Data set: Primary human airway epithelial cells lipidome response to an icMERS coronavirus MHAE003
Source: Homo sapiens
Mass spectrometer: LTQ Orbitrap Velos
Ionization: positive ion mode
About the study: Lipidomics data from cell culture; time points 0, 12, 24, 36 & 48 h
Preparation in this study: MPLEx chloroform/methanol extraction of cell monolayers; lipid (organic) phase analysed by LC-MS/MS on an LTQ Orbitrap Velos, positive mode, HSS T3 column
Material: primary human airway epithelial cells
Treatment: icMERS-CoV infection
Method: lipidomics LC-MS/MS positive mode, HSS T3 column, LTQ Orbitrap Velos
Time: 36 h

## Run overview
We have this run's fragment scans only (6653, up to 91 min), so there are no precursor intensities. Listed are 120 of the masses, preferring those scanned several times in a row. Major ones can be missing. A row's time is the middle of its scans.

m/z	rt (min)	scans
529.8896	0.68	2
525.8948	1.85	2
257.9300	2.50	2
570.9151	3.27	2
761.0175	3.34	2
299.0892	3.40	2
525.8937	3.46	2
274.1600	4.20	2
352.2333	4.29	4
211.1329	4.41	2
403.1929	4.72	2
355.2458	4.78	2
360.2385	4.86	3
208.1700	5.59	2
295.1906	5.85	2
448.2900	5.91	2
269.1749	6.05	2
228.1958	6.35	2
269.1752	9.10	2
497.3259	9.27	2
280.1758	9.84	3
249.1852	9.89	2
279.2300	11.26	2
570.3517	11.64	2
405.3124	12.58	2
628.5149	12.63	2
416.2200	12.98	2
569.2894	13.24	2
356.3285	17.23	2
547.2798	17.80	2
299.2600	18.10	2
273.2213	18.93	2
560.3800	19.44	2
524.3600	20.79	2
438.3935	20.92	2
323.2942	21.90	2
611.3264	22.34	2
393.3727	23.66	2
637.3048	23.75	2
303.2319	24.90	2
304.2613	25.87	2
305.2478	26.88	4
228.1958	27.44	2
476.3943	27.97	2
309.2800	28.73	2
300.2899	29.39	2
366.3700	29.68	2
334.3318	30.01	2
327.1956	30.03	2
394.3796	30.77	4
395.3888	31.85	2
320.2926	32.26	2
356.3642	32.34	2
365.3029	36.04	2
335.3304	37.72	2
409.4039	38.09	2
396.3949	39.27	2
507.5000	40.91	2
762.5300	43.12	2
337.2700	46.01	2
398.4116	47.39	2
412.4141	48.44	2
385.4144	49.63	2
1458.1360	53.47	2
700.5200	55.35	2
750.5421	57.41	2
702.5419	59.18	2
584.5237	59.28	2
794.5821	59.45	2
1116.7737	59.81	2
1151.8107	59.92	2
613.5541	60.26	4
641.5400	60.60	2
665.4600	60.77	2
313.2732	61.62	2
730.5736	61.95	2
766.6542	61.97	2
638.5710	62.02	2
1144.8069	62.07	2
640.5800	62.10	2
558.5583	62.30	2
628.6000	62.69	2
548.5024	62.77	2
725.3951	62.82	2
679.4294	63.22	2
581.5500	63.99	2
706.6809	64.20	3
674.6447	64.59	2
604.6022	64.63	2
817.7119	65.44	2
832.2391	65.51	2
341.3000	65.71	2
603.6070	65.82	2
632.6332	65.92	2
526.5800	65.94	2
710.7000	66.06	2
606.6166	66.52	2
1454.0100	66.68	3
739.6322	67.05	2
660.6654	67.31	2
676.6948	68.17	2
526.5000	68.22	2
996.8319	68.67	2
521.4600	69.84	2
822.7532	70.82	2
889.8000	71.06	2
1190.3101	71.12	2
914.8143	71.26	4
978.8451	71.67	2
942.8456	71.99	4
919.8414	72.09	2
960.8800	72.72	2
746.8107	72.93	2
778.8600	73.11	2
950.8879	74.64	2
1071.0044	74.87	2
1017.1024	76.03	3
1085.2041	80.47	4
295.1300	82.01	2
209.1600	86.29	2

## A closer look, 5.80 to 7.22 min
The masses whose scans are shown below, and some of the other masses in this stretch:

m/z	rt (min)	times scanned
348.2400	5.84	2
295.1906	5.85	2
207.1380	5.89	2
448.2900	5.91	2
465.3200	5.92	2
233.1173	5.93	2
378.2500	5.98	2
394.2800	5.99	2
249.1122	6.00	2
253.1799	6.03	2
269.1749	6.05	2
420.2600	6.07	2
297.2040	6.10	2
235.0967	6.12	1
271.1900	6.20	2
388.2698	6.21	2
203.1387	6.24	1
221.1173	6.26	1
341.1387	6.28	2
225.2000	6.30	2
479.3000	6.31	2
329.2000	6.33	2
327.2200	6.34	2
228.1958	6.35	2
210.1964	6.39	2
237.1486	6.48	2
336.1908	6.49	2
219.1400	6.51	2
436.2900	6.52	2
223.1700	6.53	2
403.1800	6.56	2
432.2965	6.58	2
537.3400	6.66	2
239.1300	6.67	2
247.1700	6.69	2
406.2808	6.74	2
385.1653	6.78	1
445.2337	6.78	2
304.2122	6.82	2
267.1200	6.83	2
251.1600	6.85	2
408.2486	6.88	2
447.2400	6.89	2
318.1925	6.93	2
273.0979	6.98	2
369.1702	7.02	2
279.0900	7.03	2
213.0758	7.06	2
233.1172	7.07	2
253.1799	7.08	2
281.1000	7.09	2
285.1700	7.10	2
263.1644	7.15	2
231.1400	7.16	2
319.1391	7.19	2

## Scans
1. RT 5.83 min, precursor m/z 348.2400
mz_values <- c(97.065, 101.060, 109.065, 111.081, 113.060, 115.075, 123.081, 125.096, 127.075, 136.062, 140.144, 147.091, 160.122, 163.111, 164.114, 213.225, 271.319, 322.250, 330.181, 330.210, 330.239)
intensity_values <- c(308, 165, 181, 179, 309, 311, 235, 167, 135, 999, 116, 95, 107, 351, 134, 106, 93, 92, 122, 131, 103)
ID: By mass alone: 140.144 C9H18N+, 111.081 C7H11O+. Tentative formulas, best first: C17H34NO6+ 0.12.

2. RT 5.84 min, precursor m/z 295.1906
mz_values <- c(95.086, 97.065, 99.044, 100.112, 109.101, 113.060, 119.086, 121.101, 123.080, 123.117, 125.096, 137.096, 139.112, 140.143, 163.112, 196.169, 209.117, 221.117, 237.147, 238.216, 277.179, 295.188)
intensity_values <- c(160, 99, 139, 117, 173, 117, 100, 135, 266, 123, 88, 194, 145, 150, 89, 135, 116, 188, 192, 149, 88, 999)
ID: By mass alone: 140.143 C9H18N+, 123.117 C9H15+, 121.101 C9H13+, 119.086 C9H11+, 109.101 C8H13+, 100.112 C6H14N+, 95.086 C7H11+.

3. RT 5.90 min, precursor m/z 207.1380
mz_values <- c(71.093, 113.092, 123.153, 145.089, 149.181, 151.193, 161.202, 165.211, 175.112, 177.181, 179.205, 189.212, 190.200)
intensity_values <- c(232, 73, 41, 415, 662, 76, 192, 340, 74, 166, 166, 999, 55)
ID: Ion formula C13H19O2+; adduct and structure open. This scan alone may not settle the call. Some main peaks are unassigned, so the spectrum may be mixed.

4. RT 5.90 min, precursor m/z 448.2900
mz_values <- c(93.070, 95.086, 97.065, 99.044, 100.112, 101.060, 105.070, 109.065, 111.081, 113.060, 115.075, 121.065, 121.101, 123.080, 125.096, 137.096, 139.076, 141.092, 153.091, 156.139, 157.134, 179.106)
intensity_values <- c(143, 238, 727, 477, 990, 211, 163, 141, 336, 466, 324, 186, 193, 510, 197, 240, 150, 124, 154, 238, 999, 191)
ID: Best ion formula, uncertain: C22H42NO8+.
Peak assignments:
- 93.070 C7H9+
- 95.086 C7H11+
- 97.065 C6H9O+
- 99.044 C5H7O2+
- 100.112 C6H14N+
- 101.060 C5H9O2+
- 105.070 C8H9+
- 109.065 C7H9O+
- 111.081 C7H11O+
- 113.060 C6H9O2+
- 115.075 C6H11O2+
- 121.065 C8H9O+
- 121.101 C9H13+
- 123.080 C8H11O+
- 125.096 C8H13O+
- 137.096 C9H13O+
- 139.076 C8H11O2+
- 141.092 C8H13O2+
- 153.091 C9H13O2+
- 156.139 C9H18NO+
- 179.106 C11H15O2+

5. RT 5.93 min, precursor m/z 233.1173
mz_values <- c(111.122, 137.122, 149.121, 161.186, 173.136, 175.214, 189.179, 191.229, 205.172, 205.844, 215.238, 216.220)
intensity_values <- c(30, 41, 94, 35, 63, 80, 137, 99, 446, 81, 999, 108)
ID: Ion formula C14H17O3+; adduct and structure open. This scan alone may not settle the call. Some main peaks are unassigned, so the spectrum may be mixed.

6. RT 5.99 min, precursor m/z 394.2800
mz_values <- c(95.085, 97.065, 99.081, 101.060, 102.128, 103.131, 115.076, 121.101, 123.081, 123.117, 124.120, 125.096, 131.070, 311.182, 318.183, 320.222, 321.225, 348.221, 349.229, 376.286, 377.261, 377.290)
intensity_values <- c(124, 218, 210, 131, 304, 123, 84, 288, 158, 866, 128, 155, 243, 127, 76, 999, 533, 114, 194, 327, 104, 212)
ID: By mass alone: 123.117 C9H15+, 121.101 C9H13+, 102.128 C6H16N+, 95.085 C7H11+. Tentative formulas, best first: C19H40NO7+ 0.32.

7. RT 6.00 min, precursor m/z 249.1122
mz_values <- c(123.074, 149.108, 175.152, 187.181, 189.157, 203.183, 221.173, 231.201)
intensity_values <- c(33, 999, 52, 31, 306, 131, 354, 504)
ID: Ion formula C14H17O4+; adduct and structure open. This scan alone may not settle the call. Some main peaks are unassigned, so the spectrum may be mixed.

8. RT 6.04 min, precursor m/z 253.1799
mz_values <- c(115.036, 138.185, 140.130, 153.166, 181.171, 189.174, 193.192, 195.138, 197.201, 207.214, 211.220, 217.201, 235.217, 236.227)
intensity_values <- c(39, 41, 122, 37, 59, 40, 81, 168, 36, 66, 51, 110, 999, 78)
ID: Ion formula C15H25O3+; adduct and structure open. This scan alone may not settle the call. Some main peaks are unassigned, so the spectrum may be mixed.

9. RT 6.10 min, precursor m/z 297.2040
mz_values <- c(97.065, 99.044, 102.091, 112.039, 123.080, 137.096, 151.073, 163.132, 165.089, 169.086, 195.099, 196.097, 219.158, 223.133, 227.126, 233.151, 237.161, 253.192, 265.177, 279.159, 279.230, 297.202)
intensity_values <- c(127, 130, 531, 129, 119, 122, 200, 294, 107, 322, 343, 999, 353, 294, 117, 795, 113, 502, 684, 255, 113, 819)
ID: Precursor loses CH4O to 265.177, C6H6 to 219.158.

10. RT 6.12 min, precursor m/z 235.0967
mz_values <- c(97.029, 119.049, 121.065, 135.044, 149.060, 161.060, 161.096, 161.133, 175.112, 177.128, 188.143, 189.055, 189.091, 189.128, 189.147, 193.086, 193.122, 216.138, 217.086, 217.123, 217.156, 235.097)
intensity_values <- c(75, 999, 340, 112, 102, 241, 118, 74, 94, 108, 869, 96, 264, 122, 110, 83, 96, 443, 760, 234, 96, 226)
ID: C13H15O4+; most likely C13H14O4 as [M+H]+. No structure assigned.
Peak assignments:
- 97.029 C5H5O2+ loss of C8H10O2
- 119.049 C8H7O+ loss of C5H8O3
- 121.065 C8H9O+ loss of C5H6O3
- 135.044 C8H7O2+ loss of C5H8O2
- 149.060 C9H9O2+ loss of C4H6O2
- 161.060 C10H9O2+ loss of C3H6O2
- 161.096 C11H13O+ loss of C2H2O3
- 189.055 C11H9O3+ loss of C2H6O
- 189.091 C12H13O2+ loss of CH2O2
- 193.086 C11H13O3+ loss of C2H2O
- 217.086 C13H13O3+ loss of H2O
- 235.097 C13H15O4+ (precursor)

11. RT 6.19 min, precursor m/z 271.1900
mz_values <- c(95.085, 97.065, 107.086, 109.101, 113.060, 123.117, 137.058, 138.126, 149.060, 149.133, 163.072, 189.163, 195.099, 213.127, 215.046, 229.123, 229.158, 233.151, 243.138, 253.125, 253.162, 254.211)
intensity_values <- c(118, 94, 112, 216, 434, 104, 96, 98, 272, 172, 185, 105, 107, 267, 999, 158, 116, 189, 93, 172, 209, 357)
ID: By mass alone: 149.133 C11H17+, 123.117 C9H15+, 109.101 C8H13+, 107.086 C8H11+, 95.085 C7H11+.

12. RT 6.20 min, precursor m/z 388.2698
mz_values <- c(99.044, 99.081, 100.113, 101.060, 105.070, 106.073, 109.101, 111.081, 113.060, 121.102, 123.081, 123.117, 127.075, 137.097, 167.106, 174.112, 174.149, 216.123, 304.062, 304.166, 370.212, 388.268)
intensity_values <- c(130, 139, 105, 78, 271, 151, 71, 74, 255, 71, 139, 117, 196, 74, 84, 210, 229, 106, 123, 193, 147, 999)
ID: By mass alone: 123.117 C9H15+, 121.102 C9H13+, 109.101 C8H13+, 105.070 C8H9+, 100.113 C6H14N+. Tentative formulas, best first: C20H38NO6+ 0.30.

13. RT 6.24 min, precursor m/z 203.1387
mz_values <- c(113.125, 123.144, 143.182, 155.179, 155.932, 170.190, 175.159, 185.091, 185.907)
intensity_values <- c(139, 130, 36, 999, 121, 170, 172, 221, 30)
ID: Not annotated.

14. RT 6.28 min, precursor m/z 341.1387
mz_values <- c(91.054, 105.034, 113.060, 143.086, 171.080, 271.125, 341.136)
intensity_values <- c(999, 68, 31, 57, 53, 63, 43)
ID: Ion formula C20H21O5+; adduct and structure open.
Structure candidates, most likely first:
- c1ccc(C2OCC3OCC4OC(c5ccccc5)OC4C3O2)cc1 as [M+H]+: 13%
- c1ccc(C2OCC3OC4COC(c5ccccc5)OC4C3O2)cc1 as [M+H]+: 11%
- OCC1OC(c2ccccc2)OC2C(CO)OC(c3ccccc3)OC12 as [M+H-H2O]+: 7%
- c1ccc(C2OC3COC(c4ccccc4)OC3C(C3CO3)O2)cc1 as [M+H]+: 6%
- O=C(OC1COC2C(OCc3ccccc3)COC12)c1ccccc1 as [M+H]+: 5%
- none of these: 58%
Peak assignments:
- 91.054 C7H7+
- 105.034 C7H5O+
- 143.086 C11H11+ loss of C9H10O5
- 171.080 C12H11O+ loss of C8H10O4
- 341.136 C20H21O5+ (precursor)

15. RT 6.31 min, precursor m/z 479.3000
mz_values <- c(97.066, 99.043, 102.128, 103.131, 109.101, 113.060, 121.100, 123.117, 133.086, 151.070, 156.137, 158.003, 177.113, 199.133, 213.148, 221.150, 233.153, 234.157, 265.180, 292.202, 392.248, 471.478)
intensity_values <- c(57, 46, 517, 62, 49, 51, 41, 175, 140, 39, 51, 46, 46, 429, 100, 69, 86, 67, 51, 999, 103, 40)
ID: By mass alone: 123.117 C9H15+, 102.128 C6H16N+, 97.066 C6H9O+.

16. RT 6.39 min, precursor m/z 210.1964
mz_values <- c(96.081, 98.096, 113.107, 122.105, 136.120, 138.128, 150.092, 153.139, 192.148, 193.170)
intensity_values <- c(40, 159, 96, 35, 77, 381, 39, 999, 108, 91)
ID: C12H24N3+; most likely C12H23N3 as [M+H]+. No structure assigned.
Peak assignments:
- 96.081 C6H10N+ loss of C6H14N2
- 98.096 C6H12N+ loss of C6H12N2
- 113.107 C6H13N2+ loss of C6H11N
- 138.128 C9H16N+ loss of C3H8N2
- 153.139 C9H17N2+ loss of C3H7N
- 193.170 C12H21N2+ loss of NH3

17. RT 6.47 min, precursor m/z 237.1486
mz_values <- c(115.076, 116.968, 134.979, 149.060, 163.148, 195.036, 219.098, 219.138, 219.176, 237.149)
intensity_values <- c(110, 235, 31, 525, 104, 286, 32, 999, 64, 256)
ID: C14H21O3+; most likely C14H20O3 as [M+H]+. No structure assigned.
Peak assignments:
- 115.076 C6H11O2+ loss of C8H10O
- 149.060 C9H9O2+ loss of C5H12O
- 163.148 C12H19+ loss of C2H2O3
- 219.138 C14H19O2+ loss of H2O
- 237.149 C14H21O3+ (precursor)

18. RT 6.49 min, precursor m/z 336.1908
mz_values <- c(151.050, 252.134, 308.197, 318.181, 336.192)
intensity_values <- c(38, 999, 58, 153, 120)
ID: Formula C17H25N3O4 ([M+H]+), rings plus double bonds: 7. No structure assigned.
Peak assignments:
- 252.134 C12H18N3O3+ loss of C5H8O
- 308.197 C16H26N3O3+ loss of CO
- 318.181 C17H24N3O3+ loss of H2O
- 336.192 C17H26N3O4+ (precursor)

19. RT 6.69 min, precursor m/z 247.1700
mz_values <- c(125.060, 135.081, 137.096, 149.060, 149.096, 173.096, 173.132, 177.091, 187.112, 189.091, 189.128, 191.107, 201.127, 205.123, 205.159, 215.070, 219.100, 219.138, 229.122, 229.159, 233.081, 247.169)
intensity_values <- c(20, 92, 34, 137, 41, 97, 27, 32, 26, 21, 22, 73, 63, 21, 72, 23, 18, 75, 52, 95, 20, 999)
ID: Ion formula C16H23O2+; adduct and structure open.
Peak assignments:
- 125.060 C7H9O2+ loss of C9H14
- 135.081 C9H11O+ loss of C7H12O
- 137.096 C9H13O+ loss of C7H10O
- 149.060 C9H9O2+ loss of C7H14
- 149.096 C10H13O+ loss of C6H10O
- 173.096 C12H13O+ loss of C4H10O
- 173.132 C13H17+ loss of C3H6O2
- 177.091 C11H13O2+ loss of C5H10
- 187.112 C13H15O+ loss of C3H8O
- 189.091 C12H13O2+ loss of C4H10
- 189.128 C13H17O+ loss of C3H6O
- 191.107 C12H15O2+ loss of C4H8
- 201.127 C14H17O+ loss of C2H6O
- 205.123 C13H17O2+ loss of C3H6
- 205.159 C14H21O+ loss of C2H2O
- 219.138 C14H19O2+ loss of C2H4
- 229.159 C16H21O+ loss of H2O
- 247.169 C16H23O2+ (precursor)

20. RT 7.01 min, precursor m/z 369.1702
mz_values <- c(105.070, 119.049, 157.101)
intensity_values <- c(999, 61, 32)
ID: Ion formula C22H25O5+; adduct and structure open.
Peak assignments:
- 105.070 C8H9+
- 119.049 C8H7O+

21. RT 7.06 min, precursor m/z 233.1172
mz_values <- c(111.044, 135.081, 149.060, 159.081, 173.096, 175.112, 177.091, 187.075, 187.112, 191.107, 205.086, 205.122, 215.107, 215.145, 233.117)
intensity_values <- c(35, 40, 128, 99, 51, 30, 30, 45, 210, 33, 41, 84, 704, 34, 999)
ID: Ion formula C14H17O3+; adduct and structure open.
Peak assignments:
- 111.044 C6H7O2+ loss of C8H10O
- 135.081 C9H11O+ loss of C5H6O2
- 149.060 C9H9O2+ loss of C5H8O
- 159.081 C11H11O+ loss of C3H6O2
- 173.096 C12H13O+ loss of C2H4O2
- 175.112 C12H15O+ loss of C2H2O2
- 177.091 C11H13O2+ loss of C3H4O
- 187.075 C12H11O2+ loss of C2H6O
- 187.112 C13H15O+ loss of CH2O2
- 191.107 C12H15O2+ loss of C2H2O
- 205.086 C12H13O3+ loss of C2H4
- 205.122 C13H17O2+ loss of CO
- 215.107 C14H15O2+ loss of H2O
- 233.117 C14H17O3+ (precursor)

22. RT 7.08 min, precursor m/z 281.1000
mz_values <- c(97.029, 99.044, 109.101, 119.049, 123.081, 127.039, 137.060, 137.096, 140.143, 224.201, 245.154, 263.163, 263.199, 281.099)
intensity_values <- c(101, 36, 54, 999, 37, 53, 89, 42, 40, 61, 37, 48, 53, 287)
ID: Ion formula C14H17O6+; adduct and structure open.
Peak assignments:
- 97.029 C5H5O2+ loss of C9H12O4
- 109.101 C8H13+ loss of C6H4O6
- 119.049 C8H7O+ loss of C6H10O5
- 127.039 C6H7O3+ loss of C8H10O3
- 137.060 C8H9O2+ loss of C6H8O4
- 137.096 C9H13O+ loss of C5H4O5
- 281.099 C14H17O6+ (precursor)

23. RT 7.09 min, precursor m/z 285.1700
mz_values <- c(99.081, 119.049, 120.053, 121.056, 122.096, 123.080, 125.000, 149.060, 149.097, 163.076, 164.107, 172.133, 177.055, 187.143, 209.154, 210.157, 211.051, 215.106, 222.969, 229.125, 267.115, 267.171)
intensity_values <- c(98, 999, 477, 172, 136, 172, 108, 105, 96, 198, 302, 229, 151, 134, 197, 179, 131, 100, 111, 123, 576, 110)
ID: By mass alone: 149.097 C10H13O+, 122.096 C8H12N+.

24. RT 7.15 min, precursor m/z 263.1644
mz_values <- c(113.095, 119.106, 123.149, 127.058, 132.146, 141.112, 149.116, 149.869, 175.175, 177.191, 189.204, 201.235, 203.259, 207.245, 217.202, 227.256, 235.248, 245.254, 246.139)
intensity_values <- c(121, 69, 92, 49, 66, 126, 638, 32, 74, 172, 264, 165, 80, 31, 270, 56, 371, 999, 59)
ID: Ion formula C16H23O3+; adduct and structure open. This scan alone may not settle the call. Some main peaks are unassigned, so the spectrum may be mixed.

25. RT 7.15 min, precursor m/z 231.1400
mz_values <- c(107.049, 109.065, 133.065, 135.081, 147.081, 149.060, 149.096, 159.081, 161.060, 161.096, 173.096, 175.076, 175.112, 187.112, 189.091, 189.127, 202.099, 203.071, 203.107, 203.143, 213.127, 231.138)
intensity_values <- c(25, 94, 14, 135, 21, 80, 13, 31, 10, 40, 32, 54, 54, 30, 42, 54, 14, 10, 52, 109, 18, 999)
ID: Ion formula C15H19O2+; adduct and structure open.
Peak assignments:
- 107.049 C7H7O+ loss of C8H12O
- 109.065 C7H9O+ loss of C8H10O
- 133.065 C9H9O+ loss of C6H10O
- 135.081 C9H11O+ loss of C6H8O
- 147.081 C10H11O+ loss of C5H8O
- 149.060 C9H9O2+ loss of C6H10
- 149.096 C10H13O+ loss of C5H6O
- 159.081 C11H11O+ loss of C4H8O
- 161.060 C10H9O2+ loss of C5H10
- 161.096 C11H13O+ loss of C4H6O
- 173.096 C12H13O+ loss of C3H6O
- 175.076 C11H11O2+ loss of C4H8
- 175.112 C12H15O+ loss of C3H4O
- 187.112 C13H15O+ loss of C2H4O
- 189.091 C12H13O2+ loss of C3H6
- 189.127 C13H17O+ loss of C2H2O
- 202.099 C13H14O2+•
- 203.107 C13H15O2+ loss of C2H4
- 203.143 C14H19O+ loss of CO
- 213.127 C15H17O+ loss of H2O
- 231.138 C15H19O2+ (precursor)

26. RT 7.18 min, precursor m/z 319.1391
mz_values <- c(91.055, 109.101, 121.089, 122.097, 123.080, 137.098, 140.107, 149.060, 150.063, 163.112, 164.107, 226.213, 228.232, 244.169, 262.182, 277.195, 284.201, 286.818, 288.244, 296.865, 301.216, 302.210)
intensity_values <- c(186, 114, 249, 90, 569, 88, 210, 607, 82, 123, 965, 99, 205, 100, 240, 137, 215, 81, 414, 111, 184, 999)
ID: Best ion formula, uncertain: C14H23O8+. This scan alone may not settle the call.

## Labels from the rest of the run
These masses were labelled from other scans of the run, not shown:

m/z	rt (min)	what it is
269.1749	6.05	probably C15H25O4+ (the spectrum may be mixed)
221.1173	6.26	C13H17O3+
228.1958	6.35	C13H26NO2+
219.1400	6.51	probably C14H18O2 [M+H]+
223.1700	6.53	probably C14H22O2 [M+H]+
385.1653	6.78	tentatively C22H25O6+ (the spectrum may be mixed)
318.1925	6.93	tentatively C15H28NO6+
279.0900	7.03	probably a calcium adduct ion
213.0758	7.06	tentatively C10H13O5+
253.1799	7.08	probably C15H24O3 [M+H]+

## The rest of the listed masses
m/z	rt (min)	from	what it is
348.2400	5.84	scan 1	unlabelled
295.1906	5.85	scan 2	unlabelled
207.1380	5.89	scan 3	probably C13H19O2+ (the spectrum may be mixed)
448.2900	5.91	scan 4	tentatively C22H42NO8+
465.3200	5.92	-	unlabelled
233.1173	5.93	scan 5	probably C14H17O3+ (the spectrum may be mixed)
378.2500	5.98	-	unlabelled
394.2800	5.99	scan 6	unlabelled
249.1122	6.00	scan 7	probably C14H17O4+ (the spectrum may be mixed)
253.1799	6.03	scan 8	probably C15H25O3+ (the spectrum may be mixed)
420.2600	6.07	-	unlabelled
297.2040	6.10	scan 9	unlabelled
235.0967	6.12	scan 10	probably C13H14O4 [M+H]+
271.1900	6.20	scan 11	unlabelled
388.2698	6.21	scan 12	unlabelled
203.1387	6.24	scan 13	unlabelled
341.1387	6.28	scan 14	C20H21O5+
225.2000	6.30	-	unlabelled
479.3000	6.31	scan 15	unlabelled
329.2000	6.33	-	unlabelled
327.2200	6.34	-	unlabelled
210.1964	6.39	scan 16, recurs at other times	probably C12H23N3 [M+H]+ (perhaps background, or a peak's tail)
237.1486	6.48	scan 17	probably C14H20O3 [M+H]+
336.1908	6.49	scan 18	probably C17H25N3O4 [M+H]+
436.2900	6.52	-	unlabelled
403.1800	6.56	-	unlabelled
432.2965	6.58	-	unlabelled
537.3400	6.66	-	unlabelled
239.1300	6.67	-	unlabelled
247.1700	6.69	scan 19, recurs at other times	C16H23O2+ (perhaps background, or a peak's tail)
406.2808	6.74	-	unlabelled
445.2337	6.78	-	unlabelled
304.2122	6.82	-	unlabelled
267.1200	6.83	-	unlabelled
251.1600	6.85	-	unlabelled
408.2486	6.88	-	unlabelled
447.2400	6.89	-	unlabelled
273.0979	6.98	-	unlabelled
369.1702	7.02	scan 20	C22H25O5+
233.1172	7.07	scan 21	C14H17O3+
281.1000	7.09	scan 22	C14H17O6+
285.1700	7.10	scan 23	unlabelled
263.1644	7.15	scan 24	probably C16H23O3+ (the spectrum may be mixed)
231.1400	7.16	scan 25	C15H19O2+
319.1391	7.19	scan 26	tentatively C14H23O8+